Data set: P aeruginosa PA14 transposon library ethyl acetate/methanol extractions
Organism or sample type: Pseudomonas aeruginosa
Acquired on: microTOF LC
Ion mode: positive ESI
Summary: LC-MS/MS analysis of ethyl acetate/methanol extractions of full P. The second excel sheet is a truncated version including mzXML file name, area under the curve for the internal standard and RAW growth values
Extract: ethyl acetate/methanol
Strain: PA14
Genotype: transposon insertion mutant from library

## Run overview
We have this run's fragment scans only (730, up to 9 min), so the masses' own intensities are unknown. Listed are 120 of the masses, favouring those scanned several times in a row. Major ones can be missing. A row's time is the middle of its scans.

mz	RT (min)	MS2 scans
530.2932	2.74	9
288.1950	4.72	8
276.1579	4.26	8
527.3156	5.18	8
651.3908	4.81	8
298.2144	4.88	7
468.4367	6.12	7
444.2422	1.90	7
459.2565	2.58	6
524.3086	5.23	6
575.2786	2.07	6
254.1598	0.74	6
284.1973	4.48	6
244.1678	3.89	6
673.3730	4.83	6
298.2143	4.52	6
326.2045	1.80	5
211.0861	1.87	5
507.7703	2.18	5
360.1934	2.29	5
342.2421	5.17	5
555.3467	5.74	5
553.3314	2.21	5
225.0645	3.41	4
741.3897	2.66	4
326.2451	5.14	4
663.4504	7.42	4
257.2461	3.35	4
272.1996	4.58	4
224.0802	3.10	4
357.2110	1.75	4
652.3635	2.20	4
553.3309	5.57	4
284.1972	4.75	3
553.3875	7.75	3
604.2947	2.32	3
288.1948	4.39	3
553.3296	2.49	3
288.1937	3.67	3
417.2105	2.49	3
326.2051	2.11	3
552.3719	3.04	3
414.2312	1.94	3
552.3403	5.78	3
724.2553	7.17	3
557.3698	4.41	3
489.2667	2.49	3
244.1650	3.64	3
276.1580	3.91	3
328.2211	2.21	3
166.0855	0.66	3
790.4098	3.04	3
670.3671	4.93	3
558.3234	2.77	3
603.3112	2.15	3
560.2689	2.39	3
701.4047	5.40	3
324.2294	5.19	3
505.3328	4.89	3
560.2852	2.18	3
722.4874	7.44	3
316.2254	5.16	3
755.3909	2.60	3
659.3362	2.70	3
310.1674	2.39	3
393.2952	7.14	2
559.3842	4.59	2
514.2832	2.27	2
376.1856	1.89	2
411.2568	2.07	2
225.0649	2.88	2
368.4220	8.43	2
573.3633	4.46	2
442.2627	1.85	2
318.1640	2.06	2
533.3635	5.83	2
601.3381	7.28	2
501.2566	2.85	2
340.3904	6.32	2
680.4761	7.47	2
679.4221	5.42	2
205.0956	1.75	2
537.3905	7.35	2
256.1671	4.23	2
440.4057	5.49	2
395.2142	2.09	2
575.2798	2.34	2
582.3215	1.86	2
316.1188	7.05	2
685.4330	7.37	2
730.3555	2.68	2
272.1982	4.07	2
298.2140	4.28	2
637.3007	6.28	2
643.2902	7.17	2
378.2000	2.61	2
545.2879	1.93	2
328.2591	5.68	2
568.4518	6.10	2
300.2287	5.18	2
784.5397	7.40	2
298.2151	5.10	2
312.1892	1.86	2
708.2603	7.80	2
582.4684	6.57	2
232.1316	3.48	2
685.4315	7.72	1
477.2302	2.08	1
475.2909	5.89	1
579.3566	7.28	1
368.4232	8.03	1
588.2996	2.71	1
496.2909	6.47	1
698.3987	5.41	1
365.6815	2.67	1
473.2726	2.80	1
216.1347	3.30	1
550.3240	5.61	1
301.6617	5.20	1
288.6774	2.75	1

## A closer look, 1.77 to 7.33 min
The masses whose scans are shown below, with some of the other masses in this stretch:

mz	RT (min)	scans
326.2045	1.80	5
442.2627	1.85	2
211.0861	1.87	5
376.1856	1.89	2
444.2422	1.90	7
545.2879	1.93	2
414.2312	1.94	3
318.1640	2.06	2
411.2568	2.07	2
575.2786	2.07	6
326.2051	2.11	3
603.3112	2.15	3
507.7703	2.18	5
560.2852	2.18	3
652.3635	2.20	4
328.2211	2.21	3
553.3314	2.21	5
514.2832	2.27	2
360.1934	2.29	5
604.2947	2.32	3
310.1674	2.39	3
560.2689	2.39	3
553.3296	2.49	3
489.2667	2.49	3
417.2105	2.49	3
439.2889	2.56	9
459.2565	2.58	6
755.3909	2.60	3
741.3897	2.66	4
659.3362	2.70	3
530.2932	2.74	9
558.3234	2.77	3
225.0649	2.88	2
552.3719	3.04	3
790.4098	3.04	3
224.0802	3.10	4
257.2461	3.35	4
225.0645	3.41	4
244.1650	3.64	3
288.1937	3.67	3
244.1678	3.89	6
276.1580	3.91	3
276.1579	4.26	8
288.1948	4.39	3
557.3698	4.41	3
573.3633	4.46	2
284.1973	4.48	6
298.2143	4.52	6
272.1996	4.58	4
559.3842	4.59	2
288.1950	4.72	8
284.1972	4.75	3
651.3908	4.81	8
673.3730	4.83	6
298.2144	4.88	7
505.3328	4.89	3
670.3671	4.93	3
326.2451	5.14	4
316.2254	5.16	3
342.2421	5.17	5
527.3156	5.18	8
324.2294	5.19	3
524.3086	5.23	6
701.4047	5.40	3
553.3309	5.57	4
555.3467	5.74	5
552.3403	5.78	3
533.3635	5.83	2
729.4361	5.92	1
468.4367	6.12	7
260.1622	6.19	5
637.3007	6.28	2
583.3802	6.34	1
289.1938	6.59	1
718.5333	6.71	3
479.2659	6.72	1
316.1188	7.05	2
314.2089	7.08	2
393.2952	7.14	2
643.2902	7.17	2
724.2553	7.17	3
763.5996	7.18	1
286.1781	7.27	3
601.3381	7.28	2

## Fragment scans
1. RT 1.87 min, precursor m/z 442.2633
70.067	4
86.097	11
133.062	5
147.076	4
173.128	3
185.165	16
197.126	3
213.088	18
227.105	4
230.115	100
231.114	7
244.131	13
Likely formula C20H35N5O6 ([M+H]+, ion C20H36N5O6+).
Chance of each structure for C20H35N5O6 [M+H]+:
- CCC(C)C(N)C(=O)NC(C(=O)N1CCCC1C(=O)NC(CC(N)=O)C(=O)O)C(C)C (in silico) (10%)
- CC(C)CC(N)C(=O)NC(C(=O)N1CCCC1C(=O)NC(CC(N)=O)C(=O)O)C(C)C (in silico) (7%)
- none of these (83%)
Peak assignments:
- m/z 244.131 C10H18N3O4+ (loss of C10H18N2O2)
- m/z 230.115 C9H16N3O4+
- m/z 213.088 C9H13N2O4+
- m/z 185.165 C10H21N2O+
- m/z 133.062 C4H9N2O3+
- m/z 86.097 C5H12N+

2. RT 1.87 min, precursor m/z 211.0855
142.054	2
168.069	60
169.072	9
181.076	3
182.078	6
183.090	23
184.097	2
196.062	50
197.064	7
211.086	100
Best structure, with high confidence: Pyocyanin, C[n+]1c2ccccc2nc2c([O-])cccc21 (C13H10N2O, [M+H]+).
Chance of each structure for C13H10N2O [M+H]+:
- Pyocyanin, C[n+]1c2ccccc2nc2c([O-])cccc21 (90%)
- none of these (10%)
Peak assignments:
- m/z 211.086 C13H11N2O+ precursor
- m/z 183.090 C12H11N2+ (loss of CO)
- m/z 181.076 C12H9N2+ (loss of CH2O)

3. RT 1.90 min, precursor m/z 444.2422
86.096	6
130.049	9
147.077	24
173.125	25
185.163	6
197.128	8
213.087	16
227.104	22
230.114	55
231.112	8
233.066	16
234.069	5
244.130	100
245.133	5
Likely formula C19H33N5O7 ([M+H]+, ion C19H34N5O7+).
Chance of each structure for C19H33N5O7 [M+H]+:
- CCC(C)C(NC(=O)C(N)CO)C(=O)N1CCCC1C(=O)NC(CCC(N)=O)C(=O)O (in silico) (8%)
- CC(C)CC(NC(=O)C(N)CO)C(=O)N1CCCC1C(=O)NC(CCC(N)=O)C(=O)O (in silico) (4%)
- none of these (88%)
Peak assignments:
- m/z 244.130 C10H18N3O4+
- m/z 231.112 C13H15N2O2+
- m/z 230.114 C9H16N3O4+
- m/z 213.087 C9H13N2O4+
- m/z 197.128 C10H17N2O2+
- m/z 147.077 C5H11N2O3+
- m/z 130.049 C5H8NO3+
- m/z 86.096 C5H12N+

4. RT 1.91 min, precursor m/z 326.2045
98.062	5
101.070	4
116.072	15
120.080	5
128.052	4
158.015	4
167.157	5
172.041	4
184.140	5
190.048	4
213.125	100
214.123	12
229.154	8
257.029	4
Likely formula C16H27N3O4 ([M+H]+, ion C16H28N3O4+).
Chance of each structure for C16H27N3O4 [M+H]+:
- Ile-Pro-Pro, CCC(C)C(N)C(=O)N1CCCC1C(=O)N1CCCC1C(=O)O (39%)
- Leu-Pro-Pro, CC(C)CC(N)C(=O)N1CCCC1C(=O)N1CCCC1C(=O)O (24%)
- none of these (37%)
Peak assignments:
- m/z 229.154 C11H21N2O3+ (loss of C5H7NO)
- m/z 214.123 C14H16NO+
- m/z 172.041 C10H6NO2+
- m/z 120.080 C8H10N+
- m/z 116.072 C5H10NO2+
- m/z 101.070 C4H9N2O+
- m/z 98.062 C5H8NO+

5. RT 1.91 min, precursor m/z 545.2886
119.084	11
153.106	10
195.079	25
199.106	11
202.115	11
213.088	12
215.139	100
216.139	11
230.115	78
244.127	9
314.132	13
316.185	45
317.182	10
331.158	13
Likely formula C23H40N6O9 ([M+H]+, ion C23H41N6O9+). Class: Carboxylic acids and derivatives.
Chance of each structure for C23H40N6O9 [M+H]+:
- CC(C)C(NC(=O)C1CCCN1C(=O)C(NC(=O)C(CCC(N)=O)NC(=O)C(N)C(C)O)C(C)O)C(=O)O (in silico) (22%)
- none of these (78%)
Peak assignments:
- m/z 216.139 C14H18NO+
- m/z 215.139 C10H19N2O3+
- m/z 199.106 C9H15N2O3+
- m/z 119.084 C9H11+

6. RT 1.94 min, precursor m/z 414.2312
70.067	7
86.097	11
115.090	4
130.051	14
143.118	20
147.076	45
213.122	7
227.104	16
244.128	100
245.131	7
Likely formula C18H31N5O6 ([M+H]+, ion C18H32N5O6+). Class: Polypeptides.
Chance of each structure for C18H31N5O6 [M+H]+:
- CC(C)CC(NC(=O)CN)C(=O)N1CCCC1C(=O)NC(CCC(N)=O)C(=O)O (in silico) (6%)
- CCC(C)C(NC(=O)CN)C(=O)N1CCCC1C(=O)NC(CCC(N)=O)C(=O)O (in silico) (5%)
- none of these (89%)
Peak assignments:
- m/z 213.122 C10H17N2O3+
- m/z 147.076 C5H11N2O3+
- m/z 143.118 C7H15N2O+
- m/z 130.051 C5H8NO3+
- m/z 86.097 C5H12N+

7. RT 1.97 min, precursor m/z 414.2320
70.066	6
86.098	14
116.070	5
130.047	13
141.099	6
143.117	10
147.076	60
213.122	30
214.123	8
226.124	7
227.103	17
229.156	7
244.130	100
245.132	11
Likely formula C18H31N5O6 ([M+H]+, ion C18H32N5O6+).
Chance of each structure for C18H31N5O6 [M+H]+:
- CCC(C)C(NC(=O)CN)C(=O)N1CCCC1C(=O)NC(CCC(N)=O)C(=O)O (in silico) (11%)
- CC(C)CC(NC(=O)CN)C(=O)N1CCCC1C(=O)NC(CCC(N)=O)C(=O)O (in silico) (10%)
- none of these (79%)
Peak assignments:
- m/z 244.130 C10H18N3O4+ (loss of C8H14N2O2)
- m/z 227.103 C10H15N2O4+ (loss of C8H17N3O2)
- m/z 226.124 C15H16NO+
- m/z 147.076 C5H11N2O3+
- m/z 143.117 C7H15N2O+
- m/z 116.070 C5H10NO2+
- m/z 86.098 C5H12N+
- m/z 70.066 C4H8N+

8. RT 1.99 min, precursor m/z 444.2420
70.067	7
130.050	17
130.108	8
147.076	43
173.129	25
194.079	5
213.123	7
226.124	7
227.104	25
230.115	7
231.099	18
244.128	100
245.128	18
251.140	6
Likely formula C19H33N5O7 ([M+H]+, ion C19H34N5O7+).
Chance of each structure for C19H33N5O7 [M+H]+:
- CCC(C)C(NC(=O)C(N)CO)C(=O)N1CCCC1C(=O)NC(CCC(N)=O)C(=O)O (in silico) (13%)
- CC(C)CC(NC(=O)C(N)CO)C(=O)N1CCCC1C(=O)NC(CCC(N)=O)C(=O)O (in silico) (6%)
- none of these (81%)
Peak assignments:
- m/z 251.140 C13H19N2O3+ (loss of C6H15N3O4)
- m/z 244.128 C10H18N3O4+
- m/z 226.124 C15H16NO+
- m/z 213.123 C10H17N2O3+
- m/z 173.129 C8H17N2O2+
- m/z 147.076 C5H11N2O3+
- m/z 130.050 C5H8NO3+
- m/z 70.067 C4H8N+

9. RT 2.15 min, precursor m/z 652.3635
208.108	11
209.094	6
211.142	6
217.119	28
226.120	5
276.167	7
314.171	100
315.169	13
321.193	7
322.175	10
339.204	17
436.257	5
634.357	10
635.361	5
Likely formula C30H49N7O9 ([M+H]+, ion C30H50N7O9+).
Chance of each structure for C30H49N7O9 [M+H]+:
- CC(C)CC(NC(=O)C1CCCN1C(=O)C(N)CCC(N)=O)C(=O)N1CCCC1C(=O)N1CCCC1C(=O)NC(C(=O)O)C(C)O (in silico) (16%)
- none of these (84%)
Peak assignments:
- m/z 634.357 C30H48N7O8+ (loss of H2O)
- m/z 208.108 C10H14N3O2+

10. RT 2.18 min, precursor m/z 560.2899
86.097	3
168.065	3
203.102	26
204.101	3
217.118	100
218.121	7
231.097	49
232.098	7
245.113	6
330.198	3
Likely formula C24H41N5O10 ([M+H]+, ion C24H42N5O10+).
Chance of each structure for C24H41N5O10 [M+H]+:
- CCC(C)C(NC(=O)C(CCC(=O)O)NC(=O)C(N)C(C)O)C(=O)N1CCCC1C(=O)NC(C(=O)O)C(C)O (in silico) (12%)
- CC(C)CC(NC(=O)C(CCC(=O)O)NC(=O)C(N)C(C)O)C(=O)N1CCCC1C(=O)NC(C(=O)O)C(C)O (in silico) (7%)
- none of these (81%)
Peak assignments:
- m/z 245.113 C10H17N2O5+
- m/z 231.097 C9H15N2O5+
- m/z 217.118 C9H17N2O4+
- m/z 203.102 C8H15N2O4+

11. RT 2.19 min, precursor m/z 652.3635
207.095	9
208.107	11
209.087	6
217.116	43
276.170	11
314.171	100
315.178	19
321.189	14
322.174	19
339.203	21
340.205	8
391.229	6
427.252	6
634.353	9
Likely formula C30H49N7O9 ([M+H]+, ion C30H50N7O9+).
Chance of each structure for C30H49N7O9 [M+H]+:
- CC(C)CC(NC(=O)C1CCCN1C(=O)C(N)CCC(N)=O)C(=O)N1CCCC1C(=O)N1CCCC1C(=O)NC(C(=O)O)C(C)O (in silico) (16%)
- none of these (84%)
Peak assignments:
- m/z 634.353 C30H48N7O8+ (loss of H2O)
- m/z 276.170 C15H22N3O2+
- m/z 209.087 C5H13N4O5+
- m/z 208.107 C10H14N3O2+

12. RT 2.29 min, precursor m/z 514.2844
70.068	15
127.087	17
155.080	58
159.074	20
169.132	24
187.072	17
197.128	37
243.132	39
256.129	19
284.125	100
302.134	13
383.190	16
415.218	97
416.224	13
Likely formula C23H39N5O8 ([M+H]+, ion C23H40N5O8+).
Peak assignments:
- m/z 415.218 C18H31N4O7+ (loss of C5H9NO)
- m/z 383.190 C17H27N4O6+ (loss of C6H13NO2)
- m/z 284.125 C12H18N3O5+
- m/z 256.129 C11H18N3O4+
- m/z 197.128 C10H17N2O2+
- m/z 187.072 C7H11N2O4+
- m/z 155.080 C7H11N2O2+
- m/z 127.087 C6H11N2O+

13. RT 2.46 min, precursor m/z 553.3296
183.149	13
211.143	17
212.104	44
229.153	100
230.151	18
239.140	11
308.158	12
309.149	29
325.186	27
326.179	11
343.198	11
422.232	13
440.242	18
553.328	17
Likely formula C26H44N6O7 ([M+H]+, ion C26H45N6O7+).
Peak assignments:
- m/z 553.328 C26H45N6O7+ precursor
- m/z 309.149 C9H21N6O6+
- m/z 239.140 C12H19N2O3+
- m/z 230.151 C10H20N3O3+
- m/z 229.153 C11H21N2O3+
- m/z 212.104 C9H14N3O3+
- m/z 211.143 C11H19N2O2+
- m/z 183.149 C10H19N2O+

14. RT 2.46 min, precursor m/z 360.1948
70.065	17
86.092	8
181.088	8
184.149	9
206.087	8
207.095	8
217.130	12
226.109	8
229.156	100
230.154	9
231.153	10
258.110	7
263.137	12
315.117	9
Ion formula C19H26N3O4+; adduct and structure open. Possibly formed in the source.
Peak assignments:
- m/z 263.137 C14H19N2O3+ (loss of C5H7NO)
- m/z 258.110 C15H16NO3+ (loss of C4H10N2O)
- m/z 230.154 C15H20NO+ (loss of C4H6N2O3)
- m/z 229.156 C11H21N2O3+ (loss of C8H5NO)
- m/z 226.109 C11H16NO4+ (loss of C8H10N2)
- m/z 70.065 C4H8N+

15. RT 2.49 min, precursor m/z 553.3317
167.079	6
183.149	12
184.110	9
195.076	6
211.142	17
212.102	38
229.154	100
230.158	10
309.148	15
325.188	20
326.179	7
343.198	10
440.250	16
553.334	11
Likely formula C26H44N6O7 ([M+H]+, ion C26H45N6O7+).
Peak assignments:
- m/z 553.334 C26H45N6O7+ precursor
- m/z 325.188 C15H25N4O4+
- m/z 229.154 C11H21N2O3+
- m/z 212.102 C9H14N3O3+
- m/z 195.076 C9H11N2O3+
- m/z 183.149 C10H19N2O+

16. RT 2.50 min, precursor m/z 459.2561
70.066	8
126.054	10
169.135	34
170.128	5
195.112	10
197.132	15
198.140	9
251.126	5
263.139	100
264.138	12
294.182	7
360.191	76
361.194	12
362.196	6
Likely formula C24H34N4O5 ([M+H]+, ion C24H35N4O5+). Class: Polypeptides.
Chance of each structure for C24H34N4O5 [M+H]+:
- CC(C)C(N)C(=O)N1CCCC1C(=O)N1CCCC1C(=O)NC(Cc1ccccc1)C(=O)O (in silico) (23%)
- none of these (77%)
Peak assignments:
- m/z 360.191 C19H26N3O4+ (loss of C5H9NO)
- m/z 294.182 C15H24N3O3+ (loss of C9H11NO2)
- m/z 264.138 C18H18NO+ (loss of C6H17N3O4)
- m/z 263.139 C14H19N2O3+ (loss of C10H16N2O2)
- m/z 251.126 C14H19O4+
- m/z 197.132 C15H17+
- m/z 195.112 C10H15N2O2+
- m/z 170.128 C8H16N3O+
- m/z 169.135 C9H17N2O+
- m/z 70.066 C4H8N+

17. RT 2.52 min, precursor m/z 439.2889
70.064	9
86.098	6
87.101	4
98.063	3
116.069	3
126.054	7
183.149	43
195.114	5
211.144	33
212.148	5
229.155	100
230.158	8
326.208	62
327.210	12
Likely formula C22H38N4O5 ([M+H]+, ion C22H39N4O5+).
Chance of each structure for C22H38N4O5 [M+H]+:
- CC(C)CC(N)C(=O)N1CCCC1C(=O)N1CCCC1C(=O)NC(CC(C)C)C(=O)O (13%)
- CCC(C)C(N)C(=O)N1CCCC1C(=O)N1CCCC1C(=O)NC(CC(C)C)C(=O)O (in silico) (6%)
- CCC(C)C(N)C(=O)N1CCCC1C(=O)N1CCCC1C(=O)NC(C(=O)O)C(C)CC (in silico) (5%)
- CCC(C)C(NC(=O)C1CCCN1C(=O)C1CCCN1C(=O)C(N)CC(C)C)C(=O)O (in silico) (4%)
- none of these (72%)
Peak assignments:
- m/z 229.155 C11H21N2O3+
- m/z 211.144 C11H19N2O2+
- m/z 195.114 C10H15N2O2+
- m/z 183.149 C10H19N2O+
- m/z 86.098 C5H12N+
- m/z 70.064 C4H8N+

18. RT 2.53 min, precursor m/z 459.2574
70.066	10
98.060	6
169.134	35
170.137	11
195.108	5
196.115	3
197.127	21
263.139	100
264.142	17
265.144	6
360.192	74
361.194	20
Likely formula C24H34N4O5 ([M+H]+, ion C24H35N4O5+). Class: Polypeptides.
Chance of each structure for C24H34N4O5 [M+H]+:
- CC(C)C(N)C(=O)N1CCCC1C(=O)N1CCCC1C(=O)NC(Cc1ccccc1)C(=O)O (in silico) (23%)
- none of these (77%)
Peak assignments:
- m/z 360.192 C19H26N3O4+ (loss of C5H9NO)
- m/z 263.139 C14H19N2O3+ (loss of C10H16N2O2)
- m/z 197.127 C10H17N2O2+
- m/z 195.108 C5H15N4O4+
- m/z 169.134 C9H17N2O+
- m/z 98.060 C5H8NO+
- m/z 70.066 C4H8N+

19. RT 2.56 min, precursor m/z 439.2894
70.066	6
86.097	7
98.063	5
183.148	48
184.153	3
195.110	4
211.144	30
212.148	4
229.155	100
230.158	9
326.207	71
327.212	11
Likely formula C22H38N4O5 ([M+H]+, ion C22H39N4O5+). Class: Polypeptides.
Chance of each structure for C22H38N4O5 [M+H]+:
- CC(C)CC(N)C(=O)N1CCCC1C(=O)N1CCCC1C(=O)NC(CC(C)C)C(=O)O (13%)
- CCC(C)C(N)C(=O)N1CCCC1C(=O)N1CCCC1C(=O)NC(CC(C)C)C(=O)O (in silico) (6%)
- CCC(C)C(N)C(=O)N1CCCC1C(=O)N1CCCC1C(=O)NC(C(=O)O)C(C)CC (in silico) (5%)
- CCC(C)C(NC(=O)C1CCCN1C(=O)C1CCCN1C(=O)C(N)CC(C)C)C(=O)O (in silico) (4%)
- none of these (72%)
Peak assignments:
- m/z 326.207 C16H28N3O4+ (loss of C6H11NO)
- m/z 229.155 C11H21N2O3+
- m/z 211.144 C11H19N2O2+
- m/z 183.148 C10H19N2O+
- m/z 86.097 C5H12N+
- m/z 70.066 C4H8N+

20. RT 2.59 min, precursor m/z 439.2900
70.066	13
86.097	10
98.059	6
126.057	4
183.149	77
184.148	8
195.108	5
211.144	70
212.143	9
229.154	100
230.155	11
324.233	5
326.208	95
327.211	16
Likely formula C22H38N4O5 ([M+H]+, ion C22H39N4O5+).
Chance of each structure for C22H38N4O5 [M+H]+:
- CC(C)CC(N)C(=O)N1CCCC1C(=O)N1CCCC1C(=O)NC(CC(C)C)C(=O)O (9%)
- CCC(C)C(N)C(=O)N1CCCC1C(=O)N1CCCC1C(=O)NC(CC(C)C)C(=O)O (in silico) (7%)
- CCC(C)C(NC(=O)C1CCCN1C(=O)C1CCCN1C(=O)C(N)CC(C)C)C(=O)O (in silico) (4%)
- CCC(C)C(N)C(=O)N1CCCC1C(=O)N1CCCC1C(=O)NC(C(=O)O)C(C)CC (in silico) (4%)
- none of these (76%)
Peak assignments:
- m/z 229.154 C11H21N2O3+
- m/z 212.143 C15H18N+
- m/z 211.144 C11H19N2O2+
- m/z 195.108 C5H15N4O4+
- m/z 183.149 C10H19N2O+
- m/z 126.057 C6H8NO2+
- m/z 98.059 C5H8NO+
- m/z 86.097 C5H12N+
- m/z 70.066 C4H8N+

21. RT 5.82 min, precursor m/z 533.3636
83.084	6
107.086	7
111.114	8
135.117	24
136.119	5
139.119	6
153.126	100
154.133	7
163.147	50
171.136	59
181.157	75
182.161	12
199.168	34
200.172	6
[M+H]+ of C28H52O9; a weak lead is CCCCCCCCCC(CC(=O)OC(CCCCCCC)CC(=O)O)OC1OC(C)C(O)C(O)C1O or something close to it.
Chance of each structure for C28H52O9 [M+H]+:
- CCCCCCCCCC(CC(=O)OC(CCCCCCC)CC(=O)O)OC1OC(C)C(O)C(O)C1O (26%)
- CCCCCCCCCC(CC(=O)O)OC(=O)CC(CCCCCCC)OC1OC(C)C(O)C(O)C1O (18%)
- none of these (56%)
Peak assignments:
- m/z 199.168 C12H23O2+
- m/z 181.157 C12H21O+
- m/z 163.147 C12H19+
- m/z 153.126 C10H17O+
- m/z 135.117 C10H15+
- m/z 107.086 C8H11+

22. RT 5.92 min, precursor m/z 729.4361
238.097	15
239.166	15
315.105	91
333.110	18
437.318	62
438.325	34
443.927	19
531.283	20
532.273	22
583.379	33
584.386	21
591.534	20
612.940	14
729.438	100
Likely formula C36H66O13 ([M+Na]+, ion C36H66NaO13+). Class: Fatty Acyls. A better scan would help confirm this.
Chance of each structure for C36H66O13 [M+Na]+:
- CCCCCCCCCCCC(CC(=O)OC(CCCCCCC)CC(=O)O)OC1OC(C)C(O)C(O)C1OC1OC(C)C(O)C(O)C1O (in silico) (16%)
- none of these (84%)
Peak assignments:
- m/z 729.438 C36H66NaO13+ precursor
- m/z 583.379 C30H56NaO9+ (loss of C6H10O4)
- m/z 239.166 C14H23O3+

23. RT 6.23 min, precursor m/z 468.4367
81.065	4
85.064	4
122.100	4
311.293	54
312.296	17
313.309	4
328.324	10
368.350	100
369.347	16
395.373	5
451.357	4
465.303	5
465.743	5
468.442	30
Likely CCCCCCCCCCCCCCCCCC(=O)OCCN1C(C)(C)CC(O)CC1(C)C or a close isomer (C29H57NO3, [M+H]+).
Peak assignments:
- m/z 468.442 C29H58NO3+ precursor
- m/z 368.350 C23H46NO2+ (loss of C6H12O)
- m/z 328.324 C20H42NO2+ (loss of C9H16O)
- m/z 313.309 C20H41O2+ (loss of C9H17NO)
- m/z 311.293 C20H39O2+ (loss of C9H19NO)
- m/z 85.064 C5H9O+

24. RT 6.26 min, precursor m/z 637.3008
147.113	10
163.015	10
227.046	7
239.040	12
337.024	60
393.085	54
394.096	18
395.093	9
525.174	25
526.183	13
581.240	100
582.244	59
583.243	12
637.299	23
Tentative composition C33H51O8P2+.
Chance of each structure for C33H50O8P2 [M+H]+:
- CC(C)(C)c1ccc(OP2(=O)OCC3(CO2)COP(=O)(Oc2ccc(C(C)(C)C)cc2C(C)(C)C)OC3)c(C(C)(C)C)c1 (47%)
- none of these (53%)
Peak assignments:
- m/z 637.299 C33H51O8P2+ precursor
- m/z 581.240 C29H43O8P2+ (loss of C4H8)
- m/z 525.174 C25H35O8P2+ (loss of C8H16)
- m/z 393.085 C15H23O8P2+
- m/z 227.046 C10H12O4P+
- m/z 163.015 C5H8O4P+

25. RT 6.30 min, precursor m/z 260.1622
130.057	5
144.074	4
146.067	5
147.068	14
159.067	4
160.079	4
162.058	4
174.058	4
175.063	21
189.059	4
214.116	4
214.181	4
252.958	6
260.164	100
Tentatively 2-heptyl-3-hydroxy-4(1H)-Quinolone, CCCCCCCc1nc2ccccc2c(O)c1O (C16H21NO2, [M+H]+).

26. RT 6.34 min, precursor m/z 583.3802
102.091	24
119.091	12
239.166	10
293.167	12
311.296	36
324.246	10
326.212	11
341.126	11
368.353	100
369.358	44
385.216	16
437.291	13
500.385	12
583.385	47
Ion formula C30H56NaO9+; adduct and structure open. A better scan would help confirm this.

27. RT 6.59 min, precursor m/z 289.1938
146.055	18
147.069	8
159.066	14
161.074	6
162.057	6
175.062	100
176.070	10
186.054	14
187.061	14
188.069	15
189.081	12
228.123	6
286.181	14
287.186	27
Likely formula C17H24N2O2 ([M+H]+, ion C17H25N2O2+). A better scan would help confirm this.
Peak assignments:
- m/z 188.069 C11H10NO2+ (loss of C6H15N)
- m/z 176.070 C10H10NO2+ (loss of C7H15N)

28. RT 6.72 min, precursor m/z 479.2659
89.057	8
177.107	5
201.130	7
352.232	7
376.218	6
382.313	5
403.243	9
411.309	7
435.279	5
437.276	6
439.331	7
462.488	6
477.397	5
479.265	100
Tentative composition C28H41NaO3P+. This ion alone may not settle the call.

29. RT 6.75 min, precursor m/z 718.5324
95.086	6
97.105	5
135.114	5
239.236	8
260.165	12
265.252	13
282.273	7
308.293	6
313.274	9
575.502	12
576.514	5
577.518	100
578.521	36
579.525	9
Likely formula C39H76NO8P ([M+H]+, ion C39H77NO8P+).
Peak assignments:
- m/z 577.518 C37H69O4+ (loss of C2H8NO4P)
- m/z 575.502 C37H67O4+
- m/z 313.274 C19H37O3+
- m/z 308.293 C20H38NO+
- m/z 265.252 C18H33O+
- m/z 260.165 C16H22NO2+
- m/z 239.236 C16H31O+
- m/z 95.086 C7H11+

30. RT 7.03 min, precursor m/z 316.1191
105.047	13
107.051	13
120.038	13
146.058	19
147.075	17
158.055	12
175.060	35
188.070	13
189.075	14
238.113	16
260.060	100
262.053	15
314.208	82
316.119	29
Tentative composition C17H19ClN3O+. A better scan would help confirm this.

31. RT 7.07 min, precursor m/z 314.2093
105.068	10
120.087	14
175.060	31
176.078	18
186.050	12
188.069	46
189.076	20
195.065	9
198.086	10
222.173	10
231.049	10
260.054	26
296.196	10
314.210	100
Tentative composition C20H28NO2+. A better scan would help confirm this.

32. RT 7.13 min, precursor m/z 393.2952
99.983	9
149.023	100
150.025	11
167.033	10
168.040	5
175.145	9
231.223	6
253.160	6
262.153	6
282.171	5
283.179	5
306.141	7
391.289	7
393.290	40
Likely formula C22H42O4 ([M+Na]+, ion C22H42NaO4+).

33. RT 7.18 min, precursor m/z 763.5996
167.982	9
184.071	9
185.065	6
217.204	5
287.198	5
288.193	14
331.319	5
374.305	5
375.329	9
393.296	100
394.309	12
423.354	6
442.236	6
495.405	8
Elutes with scan 32, and together they fit one molecule, C22H42O4, as [M+Na]+ there and [2M+Na]+ here. Going by this scan only: Tentative composition C41H84N2O8P+.

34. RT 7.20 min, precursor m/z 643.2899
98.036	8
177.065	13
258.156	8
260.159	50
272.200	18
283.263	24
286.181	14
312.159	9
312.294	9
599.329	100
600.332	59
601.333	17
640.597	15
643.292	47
Tentative composition C33H50NaO7P2+. This ion alone may not settle the call. Some main peaks are unassigned, so the spectrum may be mixed.

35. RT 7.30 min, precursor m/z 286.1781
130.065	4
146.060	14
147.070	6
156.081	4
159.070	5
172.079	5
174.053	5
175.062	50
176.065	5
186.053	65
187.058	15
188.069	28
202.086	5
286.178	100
Reads as calcium adduct ion (CaC15H29NNa+).

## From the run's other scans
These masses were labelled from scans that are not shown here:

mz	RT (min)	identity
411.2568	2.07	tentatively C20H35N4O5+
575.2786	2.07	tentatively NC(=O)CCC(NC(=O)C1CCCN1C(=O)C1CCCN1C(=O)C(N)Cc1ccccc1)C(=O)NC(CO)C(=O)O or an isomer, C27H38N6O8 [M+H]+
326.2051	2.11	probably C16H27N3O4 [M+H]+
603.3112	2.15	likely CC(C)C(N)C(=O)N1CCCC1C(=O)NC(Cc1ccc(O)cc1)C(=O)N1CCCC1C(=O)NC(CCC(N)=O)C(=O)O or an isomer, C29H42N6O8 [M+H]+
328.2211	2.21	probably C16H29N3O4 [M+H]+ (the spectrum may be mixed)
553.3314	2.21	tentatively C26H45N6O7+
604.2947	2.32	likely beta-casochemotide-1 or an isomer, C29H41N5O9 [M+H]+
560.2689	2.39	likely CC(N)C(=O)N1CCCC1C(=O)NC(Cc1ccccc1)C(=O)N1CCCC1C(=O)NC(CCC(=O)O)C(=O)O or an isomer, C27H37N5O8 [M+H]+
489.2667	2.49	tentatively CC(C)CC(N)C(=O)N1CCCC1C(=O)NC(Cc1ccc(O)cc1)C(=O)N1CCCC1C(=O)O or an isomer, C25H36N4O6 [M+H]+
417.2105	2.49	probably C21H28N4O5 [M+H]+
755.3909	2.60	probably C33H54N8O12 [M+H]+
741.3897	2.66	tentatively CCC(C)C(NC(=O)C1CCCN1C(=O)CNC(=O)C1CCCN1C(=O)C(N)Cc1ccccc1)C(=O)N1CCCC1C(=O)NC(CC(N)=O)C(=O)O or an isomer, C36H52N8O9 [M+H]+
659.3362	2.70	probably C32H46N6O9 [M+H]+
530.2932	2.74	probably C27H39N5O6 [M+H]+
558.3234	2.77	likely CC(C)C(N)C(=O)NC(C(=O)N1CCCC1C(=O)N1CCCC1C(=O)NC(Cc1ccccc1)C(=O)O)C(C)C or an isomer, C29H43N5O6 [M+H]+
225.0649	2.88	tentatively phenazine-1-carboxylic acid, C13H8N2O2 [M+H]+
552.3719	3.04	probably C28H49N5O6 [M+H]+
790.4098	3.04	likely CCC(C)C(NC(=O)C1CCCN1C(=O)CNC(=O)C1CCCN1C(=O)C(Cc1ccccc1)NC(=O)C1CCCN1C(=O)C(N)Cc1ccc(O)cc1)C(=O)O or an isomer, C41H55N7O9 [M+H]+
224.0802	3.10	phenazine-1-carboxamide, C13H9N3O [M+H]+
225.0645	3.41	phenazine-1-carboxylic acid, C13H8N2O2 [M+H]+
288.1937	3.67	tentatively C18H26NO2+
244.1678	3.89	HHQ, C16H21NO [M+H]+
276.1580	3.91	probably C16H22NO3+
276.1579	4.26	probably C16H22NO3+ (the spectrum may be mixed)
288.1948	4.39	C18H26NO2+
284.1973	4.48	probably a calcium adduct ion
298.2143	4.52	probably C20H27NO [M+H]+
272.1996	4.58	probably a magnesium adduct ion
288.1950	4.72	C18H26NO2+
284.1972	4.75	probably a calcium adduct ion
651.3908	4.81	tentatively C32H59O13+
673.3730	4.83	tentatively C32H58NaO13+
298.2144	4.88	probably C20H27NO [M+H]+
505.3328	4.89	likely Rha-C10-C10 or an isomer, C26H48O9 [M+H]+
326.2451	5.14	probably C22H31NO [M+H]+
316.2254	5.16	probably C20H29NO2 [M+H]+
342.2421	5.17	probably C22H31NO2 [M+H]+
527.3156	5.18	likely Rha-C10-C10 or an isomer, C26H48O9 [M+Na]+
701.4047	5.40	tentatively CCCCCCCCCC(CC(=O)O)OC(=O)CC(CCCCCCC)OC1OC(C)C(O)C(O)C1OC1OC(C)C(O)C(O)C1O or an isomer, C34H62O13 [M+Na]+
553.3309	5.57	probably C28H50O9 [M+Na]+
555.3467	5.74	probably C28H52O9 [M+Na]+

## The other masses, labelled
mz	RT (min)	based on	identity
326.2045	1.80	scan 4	probably C16H27N3O4 [M+H]+
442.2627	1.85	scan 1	probably C20H35N5O6 [M+H]+
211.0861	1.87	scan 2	Pyocyanin, C13H10N2O [M+H]+
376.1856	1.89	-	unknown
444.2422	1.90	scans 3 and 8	probably C19H33N5O7 [M+H]+
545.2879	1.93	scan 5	probably C23H40N6O9 [M+H]+
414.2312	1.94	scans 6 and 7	probably C18H31N5O6 [M+H]+
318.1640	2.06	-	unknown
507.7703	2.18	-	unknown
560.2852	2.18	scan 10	probably C24H41N5O10 [M+H]+
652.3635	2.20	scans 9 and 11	probably C30H49N7O9 [M+H]+
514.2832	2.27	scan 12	probably C23H39N5O8 [M+H]+
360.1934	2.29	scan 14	probably C19H26N3O4+
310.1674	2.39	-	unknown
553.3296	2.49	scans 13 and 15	probably C26H44N6O7 [M+H]+
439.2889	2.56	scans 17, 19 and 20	probably C22H38N4O5 [M+H]+
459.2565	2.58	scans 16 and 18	probably C24H34N4O5 [M+H]+
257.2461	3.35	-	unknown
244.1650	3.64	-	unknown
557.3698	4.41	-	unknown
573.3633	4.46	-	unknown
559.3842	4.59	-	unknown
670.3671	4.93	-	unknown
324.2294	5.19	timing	probably [M+H-H2O]+ of the molecule that gives 342.2421 (C22H31NO2)
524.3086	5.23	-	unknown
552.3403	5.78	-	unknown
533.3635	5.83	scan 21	tentatively CCCCCCCCCC(CC(=O)OC(CCCCCCC)CC(=O)O)OC1OC(C)C(O)C(O)C1O or an isomer, C28H52O9 [M+H]+
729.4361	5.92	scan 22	probably C36H66O13 [M+Na]+
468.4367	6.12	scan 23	likely CCCCCCCCCCCCCCCCCC(=O)OCCN1C(C)(C)CC(O)CC1(C)C or an isomer, C29H57NO3 [M+H]+, usually a lab contaminant
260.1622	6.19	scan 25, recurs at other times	tentatively 2-heptyl-3-hydroxy-4(1H)-Quinolone, C16H21NO2 [M+H]+ (perhaps background, or a peak's tail)
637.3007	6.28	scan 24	tentatively C33H51O8P2+
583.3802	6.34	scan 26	probably C30H56NaO9+
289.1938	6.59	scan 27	probably C17H24N2O2 [M+H]+
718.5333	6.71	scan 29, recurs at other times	probably C39H76NO8P [M+H]+ (perhaps background, or a peak's tail)
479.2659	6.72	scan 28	tentatively C28H41NaO3P+
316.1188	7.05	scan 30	tentatively C17H19ClN3O+
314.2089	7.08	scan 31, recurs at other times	tentatively C20H28NO2+ (perhaps background, or a peak's tail)
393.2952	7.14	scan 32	probably C22H42O4 [M+Na]+
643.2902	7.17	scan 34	tentatively C33H50NaO7P2+ (the spectrum may be mixed)
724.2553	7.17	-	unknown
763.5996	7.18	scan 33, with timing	tentatively C41H84N2O8P+, though it may just be [2M+Na]+ of the molecule that gives 393.2952 (C22H42O4)
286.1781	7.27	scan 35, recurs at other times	probably a calcium adduct ion (perhaps background, or a peak's tail)
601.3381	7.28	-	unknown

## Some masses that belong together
- At 5.17 min, 2 masses probably come from one molecule, C22H31NO2: 342.2421 [M+H]+ and 324.2294 [M+H-H2O]+.